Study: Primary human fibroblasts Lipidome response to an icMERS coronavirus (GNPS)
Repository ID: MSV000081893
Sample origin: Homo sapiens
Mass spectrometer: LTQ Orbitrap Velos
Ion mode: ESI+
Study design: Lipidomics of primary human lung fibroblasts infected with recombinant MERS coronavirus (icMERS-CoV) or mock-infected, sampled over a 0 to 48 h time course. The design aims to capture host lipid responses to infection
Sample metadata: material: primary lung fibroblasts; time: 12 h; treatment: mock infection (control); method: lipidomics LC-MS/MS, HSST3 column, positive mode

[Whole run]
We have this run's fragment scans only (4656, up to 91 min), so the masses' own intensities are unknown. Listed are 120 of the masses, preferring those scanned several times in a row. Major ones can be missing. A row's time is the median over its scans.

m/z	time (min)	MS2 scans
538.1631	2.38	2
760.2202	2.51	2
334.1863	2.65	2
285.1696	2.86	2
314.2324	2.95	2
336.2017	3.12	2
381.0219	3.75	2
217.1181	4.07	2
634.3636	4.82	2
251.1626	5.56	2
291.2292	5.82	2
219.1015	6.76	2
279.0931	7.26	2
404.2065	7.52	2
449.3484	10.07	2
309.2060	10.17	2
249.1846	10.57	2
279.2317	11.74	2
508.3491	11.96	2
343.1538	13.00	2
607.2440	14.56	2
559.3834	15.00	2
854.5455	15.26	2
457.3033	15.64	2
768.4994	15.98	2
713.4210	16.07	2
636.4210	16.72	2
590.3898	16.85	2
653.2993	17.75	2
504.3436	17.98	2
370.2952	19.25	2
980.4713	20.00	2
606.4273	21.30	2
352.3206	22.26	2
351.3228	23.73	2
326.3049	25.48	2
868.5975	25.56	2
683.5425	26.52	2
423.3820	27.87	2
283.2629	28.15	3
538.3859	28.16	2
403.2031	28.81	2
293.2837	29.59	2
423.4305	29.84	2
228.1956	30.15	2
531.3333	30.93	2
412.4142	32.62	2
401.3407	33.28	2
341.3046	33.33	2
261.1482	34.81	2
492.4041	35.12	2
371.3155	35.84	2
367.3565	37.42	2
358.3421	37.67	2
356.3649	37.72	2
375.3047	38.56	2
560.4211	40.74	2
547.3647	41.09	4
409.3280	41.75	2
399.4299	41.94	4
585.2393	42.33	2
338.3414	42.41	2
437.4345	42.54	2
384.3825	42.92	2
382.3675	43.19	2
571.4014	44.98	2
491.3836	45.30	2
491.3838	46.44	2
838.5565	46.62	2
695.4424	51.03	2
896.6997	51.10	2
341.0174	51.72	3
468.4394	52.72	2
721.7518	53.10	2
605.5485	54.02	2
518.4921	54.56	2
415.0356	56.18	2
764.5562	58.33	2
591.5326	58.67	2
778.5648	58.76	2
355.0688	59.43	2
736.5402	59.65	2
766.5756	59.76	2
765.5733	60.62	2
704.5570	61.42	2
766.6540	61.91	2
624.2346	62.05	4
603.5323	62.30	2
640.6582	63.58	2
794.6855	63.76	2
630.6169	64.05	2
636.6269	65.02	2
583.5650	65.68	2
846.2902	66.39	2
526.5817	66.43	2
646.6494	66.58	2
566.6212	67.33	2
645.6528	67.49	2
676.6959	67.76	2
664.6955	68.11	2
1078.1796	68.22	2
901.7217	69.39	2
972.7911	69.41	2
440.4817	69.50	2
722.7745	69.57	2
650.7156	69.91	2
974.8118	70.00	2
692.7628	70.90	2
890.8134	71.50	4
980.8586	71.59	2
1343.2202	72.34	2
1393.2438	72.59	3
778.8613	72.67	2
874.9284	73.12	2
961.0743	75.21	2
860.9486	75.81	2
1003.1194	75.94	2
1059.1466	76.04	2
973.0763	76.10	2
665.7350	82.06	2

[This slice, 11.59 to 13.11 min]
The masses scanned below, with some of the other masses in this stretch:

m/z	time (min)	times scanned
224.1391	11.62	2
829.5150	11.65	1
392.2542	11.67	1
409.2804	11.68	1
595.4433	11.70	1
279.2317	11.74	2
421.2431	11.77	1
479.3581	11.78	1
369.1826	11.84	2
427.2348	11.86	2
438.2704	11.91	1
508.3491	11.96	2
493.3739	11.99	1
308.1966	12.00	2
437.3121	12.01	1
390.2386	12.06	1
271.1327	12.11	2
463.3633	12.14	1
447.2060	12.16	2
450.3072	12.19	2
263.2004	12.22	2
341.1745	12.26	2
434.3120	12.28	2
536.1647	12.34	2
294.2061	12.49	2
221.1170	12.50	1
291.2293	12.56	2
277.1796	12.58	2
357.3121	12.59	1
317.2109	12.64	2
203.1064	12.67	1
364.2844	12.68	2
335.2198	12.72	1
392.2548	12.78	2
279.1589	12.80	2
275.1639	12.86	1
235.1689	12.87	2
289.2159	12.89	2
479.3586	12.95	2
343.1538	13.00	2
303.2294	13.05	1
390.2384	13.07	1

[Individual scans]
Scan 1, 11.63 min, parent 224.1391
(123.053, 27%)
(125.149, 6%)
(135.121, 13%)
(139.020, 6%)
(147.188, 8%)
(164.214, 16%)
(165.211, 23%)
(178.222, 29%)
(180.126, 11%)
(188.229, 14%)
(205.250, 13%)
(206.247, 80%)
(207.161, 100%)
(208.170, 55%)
Composition C11H18N3O2+; not identified further. A better scan would help confirm this. Much of the strong signal is not assigned to this ion.

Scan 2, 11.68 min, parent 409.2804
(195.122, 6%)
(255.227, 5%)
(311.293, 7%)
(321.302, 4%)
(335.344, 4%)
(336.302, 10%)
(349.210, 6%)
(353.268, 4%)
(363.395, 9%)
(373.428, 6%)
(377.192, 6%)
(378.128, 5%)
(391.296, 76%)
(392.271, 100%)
Composition C21H37N4O4+; not identified further. This ion alone may not settle the call. Much of the strong signal is not assigned to this ion.

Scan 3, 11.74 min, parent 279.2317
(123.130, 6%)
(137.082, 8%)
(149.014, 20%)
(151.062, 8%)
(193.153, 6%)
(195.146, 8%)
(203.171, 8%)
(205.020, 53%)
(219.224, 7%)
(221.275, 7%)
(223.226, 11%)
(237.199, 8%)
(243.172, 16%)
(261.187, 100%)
Composition C18H31O2+; not identified further. A better scan would help confirm this. Much of the strong signal is not assigned to this ion.

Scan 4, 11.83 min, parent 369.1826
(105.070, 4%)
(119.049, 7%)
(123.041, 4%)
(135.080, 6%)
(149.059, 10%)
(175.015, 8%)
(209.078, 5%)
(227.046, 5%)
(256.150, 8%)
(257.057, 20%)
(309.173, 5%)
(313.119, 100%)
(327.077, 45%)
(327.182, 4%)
Mass differences fit C4H8 to 313.119. Ion formula probably C21H25N2O4+. A better scan would help confirm this.

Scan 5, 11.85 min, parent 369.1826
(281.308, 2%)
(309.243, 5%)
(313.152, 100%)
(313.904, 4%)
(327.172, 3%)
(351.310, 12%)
Ion formula probably C21H25N2O4+. A better scan would help confirm this.

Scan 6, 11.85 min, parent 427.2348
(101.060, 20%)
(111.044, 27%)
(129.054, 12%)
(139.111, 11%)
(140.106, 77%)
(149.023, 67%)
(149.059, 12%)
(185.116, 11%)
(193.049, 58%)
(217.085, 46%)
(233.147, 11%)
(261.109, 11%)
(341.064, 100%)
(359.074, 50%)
No confident match or formula.

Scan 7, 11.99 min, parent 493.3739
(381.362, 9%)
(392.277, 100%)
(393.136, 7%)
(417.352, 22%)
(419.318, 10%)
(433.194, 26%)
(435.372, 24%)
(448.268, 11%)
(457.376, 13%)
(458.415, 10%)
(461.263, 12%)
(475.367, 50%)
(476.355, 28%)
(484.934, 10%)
Ranked ion formulas (unconfirmed): C27H49N4O4+ 0.20; C30H50N2NaO2+ 0.08.

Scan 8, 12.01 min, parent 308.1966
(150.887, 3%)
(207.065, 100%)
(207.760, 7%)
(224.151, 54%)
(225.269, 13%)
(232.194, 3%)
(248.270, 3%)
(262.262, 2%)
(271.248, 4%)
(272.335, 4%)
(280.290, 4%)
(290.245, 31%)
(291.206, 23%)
Ion formula probably C16H26N3O3+.

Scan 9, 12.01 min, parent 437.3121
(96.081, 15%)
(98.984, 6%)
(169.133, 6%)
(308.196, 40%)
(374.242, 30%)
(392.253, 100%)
Mass differences fit C2H7N to 392.253. Ion formula probably C23H41N4O4+.

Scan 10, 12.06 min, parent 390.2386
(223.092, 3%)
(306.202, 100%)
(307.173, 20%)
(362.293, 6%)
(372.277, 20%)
Ion formula probably C21H32N3O4+. A better scan would help confirm this. Much of the strong signal is not assigned to this ion.

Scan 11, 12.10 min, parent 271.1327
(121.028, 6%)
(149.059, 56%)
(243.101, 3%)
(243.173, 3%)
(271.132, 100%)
Tentatively bis(4-ethoxyphenyl)methanone, CCOc1ccc(C(=O)c2ccc(OCC)cc2)cc1 or a related isomer (C17H18O3, [M+H]+). Class: Benzene and substituted derivatives.
Structure candidates for C17H18O3 [M+H]+, most likely first: bis(4-ethoxyphenyl)methanone, CCOc1ccc(C(=O)c2ccc(OCC)cc2)cc1 0.44; bis(3-ethyl-4-hydroxyphenyl)methanone, CCc1cc(C(=O)c2ccc(O)c(CC)c2)ccc1O 0.03; something else 0.53

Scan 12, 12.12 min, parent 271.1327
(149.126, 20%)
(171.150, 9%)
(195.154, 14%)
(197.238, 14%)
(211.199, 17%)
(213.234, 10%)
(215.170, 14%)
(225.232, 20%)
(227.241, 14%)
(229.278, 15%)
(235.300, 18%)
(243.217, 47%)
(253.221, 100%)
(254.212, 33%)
Composition C17H19O3+; not identified further. A better scan would help confirm this.

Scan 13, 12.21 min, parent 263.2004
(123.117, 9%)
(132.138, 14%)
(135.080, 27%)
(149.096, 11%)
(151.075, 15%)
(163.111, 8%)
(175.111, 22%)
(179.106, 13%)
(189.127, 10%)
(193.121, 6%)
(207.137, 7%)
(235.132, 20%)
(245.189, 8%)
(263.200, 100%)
Mass differences fit H2O to 245.189, C4H8 to 207.137. Fragment formulas: 175.111 C12H15O+, 135.080 C9H11O+. Ion formula probably C17H27O2+.

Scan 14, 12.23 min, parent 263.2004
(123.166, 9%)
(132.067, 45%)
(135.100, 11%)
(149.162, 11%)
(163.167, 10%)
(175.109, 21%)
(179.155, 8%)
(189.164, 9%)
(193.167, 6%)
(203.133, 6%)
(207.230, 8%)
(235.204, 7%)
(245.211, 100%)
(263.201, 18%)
Ion formula probably C17H27O2+. A better scan would help confirm this. Much of the strong signal is not assigned to this ion.

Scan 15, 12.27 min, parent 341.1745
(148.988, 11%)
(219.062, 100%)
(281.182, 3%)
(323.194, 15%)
Composition C21H25O4+; not identified further. A better scan would help confirm this. Much of the strong signal is not assigned to this ion.

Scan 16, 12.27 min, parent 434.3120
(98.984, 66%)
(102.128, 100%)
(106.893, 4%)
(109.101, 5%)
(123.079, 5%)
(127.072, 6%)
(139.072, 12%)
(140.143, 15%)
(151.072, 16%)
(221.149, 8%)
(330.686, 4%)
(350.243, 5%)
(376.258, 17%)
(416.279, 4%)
Low-mass fragments fit 140.143 C9H18N+, 102.128 C6H16N+.

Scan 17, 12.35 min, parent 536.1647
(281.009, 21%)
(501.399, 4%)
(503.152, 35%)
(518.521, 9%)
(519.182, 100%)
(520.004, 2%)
Reads as siloxane background ion. A better scan would help confirm this.

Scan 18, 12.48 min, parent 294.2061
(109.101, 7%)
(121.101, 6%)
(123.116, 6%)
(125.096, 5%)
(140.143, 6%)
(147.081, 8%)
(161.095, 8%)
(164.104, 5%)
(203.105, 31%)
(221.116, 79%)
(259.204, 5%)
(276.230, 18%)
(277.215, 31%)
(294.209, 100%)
Low-mass fragments fit 140.143 C9H18N+, 123.116 C9H15+, 121.101 C9H13+, 109.101 C8H13+.

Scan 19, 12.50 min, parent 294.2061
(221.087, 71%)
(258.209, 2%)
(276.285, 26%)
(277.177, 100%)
Ion formula probably C17H28NO3+.
Structure candidates for C17H24O3 [M+NH4]+, most likely first: 3,5-Di-tert-butyl-4-hydroxycinnamic acid, (E)-, CC(C)(C)c1cc(C=CC(=O)O)cc(C(C)(C)C)c1O 0.12; something else 0.88

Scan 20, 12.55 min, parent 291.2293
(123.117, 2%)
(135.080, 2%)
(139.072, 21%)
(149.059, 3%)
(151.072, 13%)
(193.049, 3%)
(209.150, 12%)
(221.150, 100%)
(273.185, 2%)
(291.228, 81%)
C17H32NaO2+; most likely C17H32O2 as [M+Na]+. No structure assigned. This ion alone may not settle the call.

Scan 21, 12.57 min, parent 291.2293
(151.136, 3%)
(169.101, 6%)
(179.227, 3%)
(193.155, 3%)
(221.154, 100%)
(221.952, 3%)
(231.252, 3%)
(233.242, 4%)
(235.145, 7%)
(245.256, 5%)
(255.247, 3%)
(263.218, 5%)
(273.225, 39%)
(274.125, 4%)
Composition C17H32NaO2+; not identified further. This ion alone may not settle the call. Much of the strong signal is not assigned to this ion.

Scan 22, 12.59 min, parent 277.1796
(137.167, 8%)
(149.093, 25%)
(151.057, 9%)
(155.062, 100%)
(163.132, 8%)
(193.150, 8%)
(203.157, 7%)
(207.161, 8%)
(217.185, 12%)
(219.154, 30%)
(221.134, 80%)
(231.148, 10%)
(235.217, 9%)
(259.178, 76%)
Composition C17H25O3+; not identified further. A better scan would help confirm this. Much of the strong signal is not assigned to this ion.

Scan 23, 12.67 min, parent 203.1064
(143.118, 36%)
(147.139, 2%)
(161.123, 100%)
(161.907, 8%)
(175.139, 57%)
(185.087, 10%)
Composition C13H15O2+; not identified further. A better scan would help confirm this. Much of the strong signal is not assigned to this ion.

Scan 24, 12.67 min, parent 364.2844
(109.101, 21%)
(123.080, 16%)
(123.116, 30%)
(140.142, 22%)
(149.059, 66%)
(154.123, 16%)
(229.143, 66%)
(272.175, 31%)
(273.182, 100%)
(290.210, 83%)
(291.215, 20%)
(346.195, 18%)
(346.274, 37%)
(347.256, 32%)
Mass differences fit NH3 to 347.256, H2O to 346.274. Ion formula probably C22H38NO3+. A better scan would help confirm this.

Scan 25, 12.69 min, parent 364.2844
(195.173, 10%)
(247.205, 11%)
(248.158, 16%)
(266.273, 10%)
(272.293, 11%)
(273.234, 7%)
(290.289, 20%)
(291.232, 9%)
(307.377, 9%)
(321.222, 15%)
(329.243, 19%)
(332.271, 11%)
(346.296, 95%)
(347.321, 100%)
Assigned product ions: 291.232 C19H31O2+, 247.205 C17H27O+, 195.173 C13H23O+. Ion formula probably C22H38NO3+. Much of the strong signal is not assigned to this ion.

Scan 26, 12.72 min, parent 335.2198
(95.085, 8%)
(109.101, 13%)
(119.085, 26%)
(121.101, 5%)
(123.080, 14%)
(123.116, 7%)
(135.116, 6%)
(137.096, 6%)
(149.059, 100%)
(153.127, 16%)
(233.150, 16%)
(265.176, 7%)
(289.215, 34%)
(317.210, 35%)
Mass differences fit H2O to 317.210, CH2O2 to 289.215. Assigned product ions: 317.210 C20H29O3+, 289.215 C19H29O2+, 149.059 C9H9O2+, 119.085 C9H11+. C20H31O4+; most likely C20H30O4 as [M+H]+. No structure assigned.

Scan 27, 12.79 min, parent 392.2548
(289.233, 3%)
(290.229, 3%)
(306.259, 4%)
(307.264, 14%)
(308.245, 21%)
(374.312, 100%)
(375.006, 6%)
Ion formula probably C21H34N3O4+. A better scan would help confirm this. Much of the strong signal is not assigned to this ion.

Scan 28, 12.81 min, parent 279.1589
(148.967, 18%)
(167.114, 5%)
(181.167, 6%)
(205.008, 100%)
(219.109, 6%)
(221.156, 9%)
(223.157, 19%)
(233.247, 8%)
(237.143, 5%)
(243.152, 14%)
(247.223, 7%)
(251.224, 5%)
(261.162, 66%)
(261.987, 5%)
Composition C16H23O4+; not identified further. A better scan would help confirm this. Much of the strong signal is not assigned to this ion.

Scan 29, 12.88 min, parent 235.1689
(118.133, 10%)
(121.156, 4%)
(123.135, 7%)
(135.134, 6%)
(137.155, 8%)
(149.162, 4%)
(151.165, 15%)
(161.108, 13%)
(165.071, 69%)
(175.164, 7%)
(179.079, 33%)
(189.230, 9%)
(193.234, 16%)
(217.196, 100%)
Composition C15H23O2+; not identified further. A better scan would help confirm this. Much of the strong signal is not assigned to this ion.

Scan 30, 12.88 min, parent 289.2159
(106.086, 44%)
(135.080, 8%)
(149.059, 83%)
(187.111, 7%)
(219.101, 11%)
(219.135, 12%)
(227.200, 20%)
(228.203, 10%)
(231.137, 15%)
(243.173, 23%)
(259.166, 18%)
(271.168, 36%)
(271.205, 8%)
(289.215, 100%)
Mass differences fit C2H6O to 243.173. Composition C19H29O2+; not identified further.

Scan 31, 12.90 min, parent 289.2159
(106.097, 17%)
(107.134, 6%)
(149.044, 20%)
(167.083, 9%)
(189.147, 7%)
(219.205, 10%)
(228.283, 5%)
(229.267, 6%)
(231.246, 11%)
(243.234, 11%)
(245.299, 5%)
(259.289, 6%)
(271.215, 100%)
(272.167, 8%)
Composition C19H29O2+; not identified further. A better scan would help confirm this. Much of the strong signal is not assigned to this ion.

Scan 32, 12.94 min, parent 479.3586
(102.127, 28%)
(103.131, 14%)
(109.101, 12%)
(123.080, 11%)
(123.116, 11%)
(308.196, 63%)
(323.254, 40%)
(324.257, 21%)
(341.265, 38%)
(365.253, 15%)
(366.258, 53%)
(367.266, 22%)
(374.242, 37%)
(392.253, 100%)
Low-mass fragments fit 109.101 C8H13+, 102.127 C6H16N+.

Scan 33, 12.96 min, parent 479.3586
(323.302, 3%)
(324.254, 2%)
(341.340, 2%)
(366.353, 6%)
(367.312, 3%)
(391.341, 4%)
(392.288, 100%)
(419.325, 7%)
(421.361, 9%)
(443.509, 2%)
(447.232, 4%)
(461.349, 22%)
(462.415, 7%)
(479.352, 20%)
Mass differences fit H2O to 461.349. Ranked ion formulas (unconfirmed): C26H47N4O4+ 0.43.

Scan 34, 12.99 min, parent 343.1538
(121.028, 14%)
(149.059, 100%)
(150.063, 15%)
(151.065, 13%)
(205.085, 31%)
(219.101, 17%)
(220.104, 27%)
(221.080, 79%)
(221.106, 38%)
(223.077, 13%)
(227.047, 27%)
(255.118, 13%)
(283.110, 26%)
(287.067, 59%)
Reads as calcium adduct ion (CaC14H27N2O5+).

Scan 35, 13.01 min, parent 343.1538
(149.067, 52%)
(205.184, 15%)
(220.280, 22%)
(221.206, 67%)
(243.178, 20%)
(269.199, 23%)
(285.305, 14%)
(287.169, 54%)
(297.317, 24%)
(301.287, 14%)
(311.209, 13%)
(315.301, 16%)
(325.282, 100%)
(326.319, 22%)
Ion formula probably C20H23O5+. A better scan would help confirm this. Much of the strong signal is not assigned to this ion.

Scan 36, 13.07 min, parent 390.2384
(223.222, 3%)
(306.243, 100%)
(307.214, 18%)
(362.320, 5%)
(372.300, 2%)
Ranked ion formulas (unconfirmed): C21H32N3O4+ 0.11.

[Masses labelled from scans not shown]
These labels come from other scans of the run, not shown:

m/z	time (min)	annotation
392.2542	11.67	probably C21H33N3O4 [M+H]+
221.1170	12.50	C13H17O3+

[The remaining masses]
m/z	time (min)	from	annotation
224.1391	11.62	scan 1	probably C11H18N3O2+ (the spectrum may be mixed)
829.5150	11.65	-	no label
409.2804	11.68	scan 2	probably C21H37N4O4+ (the spectrum may be mixed)
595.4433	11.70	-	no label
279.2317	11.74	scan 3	probably C18H31O2+ (the spectrum may be mixed)
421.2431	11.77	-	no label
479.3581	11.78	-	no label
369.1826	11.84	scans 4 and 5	tentatively C21H25N2O4+
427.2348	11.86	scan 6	no label
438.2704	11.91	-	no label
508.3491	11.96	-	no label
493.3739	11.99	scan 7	no label
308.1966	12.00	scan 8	tentatively C16H26N3O3+
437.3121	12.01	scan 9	tentatively C23H41N4O4+
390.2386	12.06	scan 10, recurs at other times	tentatively C21H32N3O4+ (the spectrum may be mixed) (perhaps background, or a peak's tail)
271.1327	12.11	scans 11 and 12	tentatively bis(4-ethoxyphenyl)methanone or an isomer, C17H18O3 [M+H]+
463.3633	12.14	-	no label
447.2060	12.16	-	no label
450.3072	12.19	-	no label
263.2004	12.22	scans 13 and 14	tentatively C17H27O2+
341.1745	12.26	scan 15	probably C21H25O4+ (the spectrum may be mixed)
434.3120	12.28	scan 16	no label
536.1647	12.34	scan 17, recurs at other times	probably a siloxane background ion (perhaps background, or a peak's tail)
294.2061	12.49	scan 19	tentatively C17H28NO3+
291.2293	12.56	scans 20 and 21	probably C17H32O2 [M+Na]+
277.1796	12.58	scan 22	probably C17H25O3+ (the spectrum may be mixed)
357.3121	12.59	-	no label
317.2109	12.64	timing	probably [M+H-H2O]+ of the molecule that gives 335.2198 (C20H30O4)
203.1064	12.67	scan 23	probably C13H15O2+ (the spectrum may be mixed)
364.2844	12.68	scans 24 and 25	tentatively C22H38NO3+
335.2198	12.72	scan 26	probably C20H30O4 [M+H]+
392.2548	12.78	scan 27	tentatively C21H34N3O4+ (the spectrum may be mixed)
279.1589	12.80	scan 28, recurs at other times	probably C16H23O4+ (the spectrum may be mixed) (perhaps background, or a peak's tail)
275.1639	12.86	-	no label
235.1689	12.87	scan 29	probably C15H23O2+ (the spectrum may be mixed)
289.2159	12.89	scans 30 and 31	probably C19H29O2+
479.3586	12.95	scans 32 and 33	no label
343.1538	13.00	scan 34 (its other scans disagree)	probably a calcium adduct ion
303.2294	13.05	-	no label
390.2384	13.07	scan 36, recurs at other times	no label (perhaps background, or a peak's tail)

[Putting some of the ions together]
- At 12.72 min, 2 masses probably come from one molecule, C20H30O4: 335.2198 [M+H]+ and 317.2109 [M+H-H2O]+.